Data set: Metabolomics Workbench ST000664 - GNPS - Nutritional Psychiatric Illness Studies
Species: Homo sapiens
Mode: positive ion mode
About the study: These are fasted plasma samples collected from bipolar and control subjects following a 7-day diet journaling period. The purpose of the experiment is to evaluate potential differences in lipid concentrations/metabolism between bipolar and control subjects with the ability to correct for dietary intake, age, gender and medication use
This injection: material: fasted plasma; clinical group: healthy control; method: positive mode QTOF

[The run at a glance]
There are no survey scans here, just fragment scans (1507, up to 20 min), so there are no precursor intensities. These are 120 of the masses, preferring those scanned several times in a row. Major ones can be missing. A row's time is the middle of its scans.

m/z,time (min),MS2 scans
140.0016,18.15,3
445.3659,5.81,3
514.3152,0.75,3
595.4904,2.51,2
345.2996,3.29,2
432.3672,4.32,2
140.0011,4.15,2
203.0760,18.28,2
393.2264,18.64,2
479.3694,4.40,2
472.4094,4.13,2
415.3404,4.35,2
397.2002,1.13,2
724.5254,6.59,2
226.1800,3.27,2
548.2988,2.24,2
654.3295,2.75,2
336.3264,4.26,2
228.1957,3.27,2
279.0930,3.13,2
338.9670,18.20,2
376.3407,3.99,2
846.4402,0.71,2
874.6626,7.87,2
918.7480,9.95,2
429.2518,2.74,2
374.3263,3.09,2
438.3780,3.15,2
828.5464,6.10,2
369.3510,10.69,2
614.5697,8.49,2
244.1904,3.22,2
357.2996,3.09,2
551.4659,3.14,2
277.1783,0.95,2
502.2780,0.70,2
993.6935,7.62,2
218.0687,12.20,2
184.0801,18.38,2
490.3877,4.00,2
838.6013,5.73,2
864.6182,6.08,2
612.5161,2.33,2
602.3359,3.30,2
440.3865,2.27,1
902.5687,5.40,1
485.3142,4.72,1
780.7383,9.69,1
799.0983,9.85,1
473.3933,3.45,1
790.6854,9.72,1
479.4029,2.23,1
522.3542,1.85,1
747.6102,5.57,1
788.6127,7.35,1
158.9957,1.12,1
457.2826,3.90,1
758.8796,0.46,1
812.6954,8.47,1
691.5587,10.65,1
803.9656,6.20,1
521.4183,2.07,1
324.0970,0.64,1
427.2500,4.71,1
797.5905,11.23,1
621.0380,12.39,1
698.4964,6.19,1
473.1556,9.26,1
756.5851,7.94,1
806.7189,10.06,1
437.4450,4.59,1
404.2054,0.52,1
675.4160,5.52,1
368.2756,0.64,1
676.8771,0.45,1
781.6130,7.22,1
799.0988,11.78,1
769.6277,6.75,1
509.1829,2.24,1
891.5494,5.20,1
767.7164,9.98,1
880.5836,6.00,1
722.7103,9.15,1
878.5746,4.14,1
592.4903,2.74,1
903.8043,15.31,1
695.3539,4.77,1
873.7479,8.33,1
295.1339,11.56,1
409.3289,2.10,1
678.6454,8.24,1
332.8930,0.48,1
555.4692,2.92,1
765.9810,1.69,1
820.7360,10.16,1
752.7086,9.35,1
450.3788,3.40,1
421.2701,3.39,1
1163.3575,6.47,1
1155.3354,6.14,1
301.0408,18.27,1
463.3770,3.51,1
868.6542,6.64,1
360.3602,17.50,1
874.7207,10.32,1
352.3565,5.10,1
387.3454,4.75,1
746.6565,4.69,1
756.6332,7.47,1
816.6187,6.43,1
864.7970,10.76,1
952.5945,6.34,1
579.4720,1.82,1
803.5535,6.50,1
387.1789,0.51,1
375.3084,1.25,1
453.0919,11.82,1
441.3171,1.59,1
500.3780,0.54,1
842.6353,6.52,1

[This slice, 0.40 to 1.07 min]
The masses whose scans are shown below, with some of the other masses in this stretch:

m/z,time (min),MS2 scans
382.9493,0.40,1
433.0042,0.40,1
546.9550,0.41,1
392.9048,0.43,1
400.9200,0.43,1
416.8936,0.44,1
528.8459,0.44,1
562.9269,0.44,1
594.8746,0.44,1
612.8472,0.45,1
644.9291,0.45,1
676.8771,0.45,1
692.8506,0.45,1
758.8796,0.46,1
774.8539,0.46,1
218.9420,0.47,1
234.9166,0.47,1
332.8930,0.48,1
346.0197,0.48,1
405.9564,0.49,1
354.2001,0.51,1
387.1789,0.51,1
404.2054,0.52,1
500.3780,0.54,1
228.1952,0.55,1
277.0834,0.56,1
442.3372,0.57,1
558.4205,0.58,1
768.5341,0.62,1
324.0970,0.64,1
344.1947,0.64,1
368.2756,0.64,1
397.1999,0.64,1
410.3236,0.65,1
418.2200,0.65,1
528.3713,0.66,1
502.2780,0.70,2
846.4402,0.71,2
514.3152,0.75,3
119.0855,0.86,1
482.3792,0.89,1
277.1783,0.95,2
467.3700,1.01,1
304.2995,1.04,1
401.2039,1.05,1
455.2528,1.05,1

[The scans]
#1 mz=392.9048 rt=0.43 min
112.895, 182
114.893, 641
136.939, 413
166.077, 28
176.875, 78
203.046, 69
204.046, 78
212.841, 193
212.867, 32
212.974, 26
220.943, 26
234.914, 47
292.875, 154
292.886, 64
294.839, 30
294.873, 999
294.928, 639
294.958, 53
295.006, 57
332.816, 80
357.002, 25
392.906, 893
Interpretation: Likely inorganic or metal-containing ion. Estimated probability 0.80.

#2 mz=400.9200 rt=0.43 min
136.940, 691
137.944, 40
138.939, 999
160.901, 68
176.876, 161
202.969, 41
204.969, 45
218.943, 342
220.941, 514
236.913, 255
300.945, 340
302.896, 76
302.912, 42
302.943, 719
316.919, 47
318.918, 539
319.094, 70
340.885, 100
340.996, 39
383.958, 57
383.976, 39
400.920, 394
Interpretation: Likely inorganic or metal-containing ion. Estimated probability 0.80.

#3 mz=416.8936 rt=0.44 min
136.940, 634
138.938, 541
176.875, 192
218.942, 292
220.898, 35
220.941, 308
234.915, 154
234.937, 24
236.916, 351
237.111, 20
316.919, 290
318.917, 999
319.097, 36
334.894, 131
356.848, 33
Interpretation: Likely inorganic or metal-containing ion. Estimated probability 0.80.

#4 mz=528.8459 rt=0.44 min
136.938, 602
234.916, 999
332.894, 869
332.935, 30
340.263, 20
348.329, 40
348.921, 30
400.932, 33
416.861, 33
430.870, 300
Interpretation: Likely inorganic or metal-containing ion. Estimated probability 0.80.

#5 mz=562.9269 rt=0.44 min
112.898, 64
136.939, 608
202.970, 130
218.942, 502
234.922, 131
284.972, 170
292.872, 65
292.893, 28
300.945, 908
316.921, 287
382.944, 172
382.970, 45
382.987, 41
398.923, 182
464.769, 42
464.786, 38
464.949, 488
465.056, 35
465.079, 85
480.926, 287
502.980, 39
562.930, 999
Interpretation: Likely inorganic or metal-containing ion. Estimated probability 0.80.

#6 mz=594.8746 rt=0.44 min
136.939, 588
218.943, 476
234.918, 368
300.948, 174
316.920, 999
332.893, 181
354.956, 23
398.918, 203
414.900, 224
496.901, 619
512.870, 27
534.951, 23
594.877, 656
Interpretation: Likely inorganic or metal-containing ion. Estimated probability 0.80.

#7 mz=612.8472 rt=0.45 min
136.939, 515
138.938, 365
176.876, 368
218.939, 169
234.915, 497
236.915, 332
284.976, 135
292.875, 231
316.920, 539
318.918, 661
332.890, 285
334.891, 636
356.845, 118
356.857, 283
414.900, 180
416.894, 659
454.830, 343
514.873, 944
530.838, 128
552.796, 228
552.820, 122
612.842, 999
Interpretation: Likely inorganic or metal-containing ion. Estimated probability 0.80.

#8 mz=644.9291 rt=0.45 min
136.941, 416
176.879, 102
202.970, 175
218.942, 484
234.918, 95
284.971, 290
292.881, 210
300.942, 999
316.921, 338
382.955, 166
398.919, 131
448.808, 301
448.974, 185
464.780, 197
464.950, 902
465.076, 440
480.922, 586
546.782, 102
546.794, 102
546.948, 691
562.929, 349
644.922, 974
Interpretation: Likely inorganic or metal-containing ion. Estimated probability 0.80.

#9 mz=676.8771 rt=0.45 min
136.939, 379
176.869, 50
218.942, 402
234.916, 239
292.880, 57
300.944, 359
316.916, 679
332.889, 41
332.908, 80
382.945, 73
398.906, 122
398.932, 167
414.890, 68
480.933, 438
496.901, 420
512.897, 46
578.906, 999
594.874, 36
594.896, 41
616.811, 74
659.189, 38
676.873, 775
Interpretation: Likely inorganic or metal-containing ion. Estimated probability 0.80.

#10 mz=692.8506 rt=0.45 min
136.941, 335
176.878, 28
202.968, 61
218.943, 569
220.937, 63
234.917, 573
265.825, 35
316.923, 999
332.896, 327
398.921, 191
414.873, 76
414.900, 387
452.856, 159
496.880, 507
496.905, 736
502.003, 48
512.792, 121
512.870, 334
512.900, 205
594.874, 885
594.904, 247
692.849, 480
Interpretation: Likely inorganic or metal-containing ion. Estimated probability 0.80.

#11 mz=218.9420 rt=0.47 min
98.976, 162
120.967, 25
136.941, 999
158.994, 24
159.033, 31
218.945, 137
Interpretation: Likely inorganic or metal-containing ion. Estimated probability 0.80.

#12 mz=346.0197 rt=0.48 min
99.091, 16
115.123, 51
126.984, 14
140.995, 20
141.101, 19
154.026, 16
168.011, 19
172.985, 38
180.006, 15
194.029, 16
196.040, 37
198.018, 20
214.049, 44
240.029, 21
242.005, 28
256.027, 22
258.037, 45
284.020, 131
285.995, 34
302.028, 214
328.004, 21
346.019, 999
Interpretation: Likely metal adduct ion. Estimated probability 0.65.

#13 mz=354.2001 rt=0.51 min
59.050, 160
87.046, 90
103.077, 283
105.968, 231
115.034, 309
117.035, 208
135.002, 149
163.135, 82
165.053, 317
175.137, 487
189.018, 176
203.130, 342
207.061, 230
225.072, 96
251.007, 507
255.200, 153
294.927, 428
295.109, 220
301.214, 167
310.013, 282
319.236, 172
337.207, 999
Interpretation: Low-mass fragments fit 59.050 C3H7O+.

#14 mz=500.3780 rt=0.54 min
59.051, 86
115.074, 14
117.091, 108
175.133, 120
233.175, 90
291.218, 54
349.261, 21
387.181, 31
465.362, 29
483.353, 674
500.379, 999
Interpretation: [M+NH4]+ of C24H50O9; a weak lead is PPG (8), CC(O)COC(C)COC(C)COC(C)COC(C)COC(C)COC(C)COC(C)CO or something close to it. Estimated probability 0.68.
Possible structures for C24H50O9 [M+NH4]+ (probability): PPG (8), CC(O)COC(C)COC(C)COC(C)COC(C)COC(C)COC(C)COC(C)CO, p=20%; CC(O)COC(C)COC(C)COC(C)COCC(C)OCC(C)OCC(C)OCC(C)O, p=7%; OCCCOCCCOCCCOCCCOCCCOCCCOCCCOCCCO, p=6%; other, p=67%
Fragment ions: 500.379 precursor; 483.353 C24H51O9+ (NH3 lost); 233.175 C12H25O4+; 175.133 C9H19O3+; 117.091 C6H13O2+

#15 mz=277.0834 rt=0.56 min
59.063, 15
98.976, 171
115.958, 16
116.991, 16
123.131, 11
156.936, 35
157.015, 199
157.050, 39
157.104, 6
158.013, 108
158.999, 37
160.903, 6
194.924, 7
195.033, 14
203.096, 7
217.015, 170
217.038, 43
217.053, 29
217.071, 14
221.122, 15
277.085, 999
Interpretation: Tentative composition C13H18KO4+. Another ion of the same compound would help confirm this.

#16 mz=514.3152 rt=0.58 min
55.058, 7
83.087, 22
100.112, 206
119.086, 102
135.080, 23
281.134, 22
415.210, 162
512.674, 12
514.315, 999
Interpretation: Low-mass fragments fit 119.086 C9H11+, 100.112 C6H14N+, 83.087 C6H11+. Tentative formulas, best first: C30H44NO6+, score 0.30.

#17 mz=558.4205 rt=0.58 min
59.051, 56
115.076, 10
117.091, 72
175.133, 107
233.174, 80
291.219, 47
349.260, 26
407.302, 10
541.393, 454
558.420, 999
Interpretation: Tentatively PPG (9), CC(O)COC(C)COC(C)COC(C)COC(C)COC(C)COC(C)COC(C)COC(C)CO (C27H56O10, [M+NH4]+). Estimated probability 0.67.
Possible structures for C27H56O10 [M+NH4]+ (probability): PPG (9), CC(O)COC(C)COC(C)COC(C)COC(C)COC(C)COC(C)COC(C)COC(C)CO, p=67%; other, p=33%
Fragment ions: 558.420 precursor; 541.393 C27H57O10+ (NH3 lost); 291.219 C15H31O5+; 233.174 C12H25O4+; 175.133 C9H19O3+; 117.091 C6H13O2+

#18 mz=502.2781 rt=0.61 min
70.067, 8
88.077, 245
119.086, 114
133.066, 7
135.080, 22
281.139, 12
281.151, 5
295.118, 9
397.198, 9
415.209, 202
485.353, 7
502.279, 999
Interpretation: Low-mass fragments fit 119.086 C9H11+, 88.077 C4H10NO+. Tentative formulas, best first: C28H40NO7+, score 0.44.

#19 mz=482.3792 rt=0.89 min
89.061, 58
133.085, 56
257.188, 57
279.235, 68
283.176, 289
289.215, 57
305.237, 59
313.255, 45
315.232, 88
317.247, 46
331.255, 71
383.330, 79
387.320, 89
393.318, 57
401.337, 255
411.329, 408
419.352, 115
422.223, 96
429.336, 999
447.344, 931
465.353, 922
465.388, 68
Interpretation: Ion formula C28H52NO5+; adduct and structure open. Estimated probability 0.93.
Fragment ions: 447.344 C28H47O4+ (H2O + NH3 lost); 429.336 C28H45O3+ (2 H2O + NH3 lost); 419.352 C27H47O3+ (CH5NO2 lost); 411.329 C28H43O2+; 393.318 C28H41O+; 383.330 C27H43O+

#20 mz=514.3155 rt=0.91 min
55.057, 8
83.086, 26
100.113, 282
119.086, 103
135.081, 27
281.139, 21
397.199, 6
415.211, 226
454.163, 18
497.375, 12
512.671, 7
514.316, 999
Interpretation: Low-mass fragments fit 119.086 C9H11+, 100.113 C6H14N+, 83.086 C6H11+. Tentative formulas, best first: C30H44NO6+, score 0.21.

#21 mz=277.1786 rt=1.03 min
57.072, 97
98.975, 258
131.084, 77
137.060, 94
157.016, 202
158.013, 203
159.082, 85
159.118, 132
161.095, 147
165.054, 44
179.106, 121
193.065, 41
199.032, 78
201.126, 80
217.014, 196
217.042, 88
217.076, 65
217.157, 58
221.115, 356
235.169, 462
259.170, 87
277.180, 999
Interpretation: Ion C17H25O3+, likely [M+H]+ of C17H24O3; structure open.

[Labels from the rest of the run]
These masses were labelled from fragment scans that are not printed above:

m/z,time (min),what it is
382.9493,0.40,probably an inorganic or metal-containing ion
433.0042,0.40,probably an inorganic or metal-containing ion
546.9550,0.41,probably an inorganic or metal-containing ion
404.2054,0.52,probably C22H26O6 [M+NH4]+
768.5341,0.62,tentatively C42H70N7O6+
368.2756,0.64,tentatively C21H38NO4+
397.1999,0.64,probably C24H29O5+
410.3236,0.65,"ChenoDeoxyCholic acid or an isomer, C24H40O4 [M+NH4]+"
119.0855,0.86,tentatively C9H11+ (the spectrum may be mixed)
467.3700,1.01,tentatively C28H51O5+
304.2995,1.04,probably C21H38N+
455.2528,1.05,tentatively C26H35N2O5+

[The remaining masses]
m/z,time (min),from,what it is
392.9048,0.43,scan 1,probably an inorganic or metal-containing ion
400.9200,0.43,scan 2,probably an inorganic or metal-containing ion
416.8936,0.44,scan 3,probably an inorganic or metal-containing ion
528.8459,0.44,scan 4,probably an inorganic or metal-containing ion
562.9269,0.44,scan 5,probably an inorganic or metal-containing ion
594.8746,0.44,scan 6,probably an inorganic or metal-containing ion
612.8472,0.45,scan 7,probably an inorganic or metal-containing ion
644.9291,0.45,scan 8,probably an inorganic or metal-containing ion
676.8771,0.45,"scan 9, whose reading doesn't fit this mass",unknown
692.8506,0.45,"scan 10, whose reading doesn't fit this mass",unknown
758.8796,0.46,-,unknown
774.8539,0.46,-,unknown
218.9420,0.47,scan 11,probably an inorganic or metal-containing ion
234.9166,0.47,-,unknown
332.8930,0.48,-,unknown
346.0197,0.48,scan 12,probably a metal adduct ion
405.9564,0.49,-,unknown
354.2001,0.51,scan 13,unknown
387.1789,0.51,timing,probably [M+H]+ of the molecule that gives 404.2054 (C22H26O6)
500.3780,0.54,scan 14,"tentatively PPG (8) or an isomer, C24H50O9 [M+NH4]+, usually a lab contaminant"
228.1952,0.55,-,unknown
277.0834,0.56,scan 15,tentatively C13H18KO4+
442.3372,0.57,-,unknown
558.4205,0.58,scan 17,"tentatively PPG (9), C27H56O10 [M+NH4]+, usually a lab contaminant"
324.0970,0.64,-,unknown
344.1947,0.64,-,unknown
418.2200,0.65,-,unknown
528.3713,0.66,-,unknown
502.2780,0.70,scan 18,unknown
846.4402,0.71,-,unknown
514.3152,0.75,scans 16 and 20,unknown
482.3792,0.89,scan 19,C28H52NO5+
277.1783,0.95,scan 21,probably C17H24O3 [M+H]+
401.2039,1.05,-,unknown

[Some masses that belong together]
- At 0.52 min, 2 masses probably come from one molecule, C22H26O6: 404.2054 [M+NH4]+ and 387.1789 [M+H]+.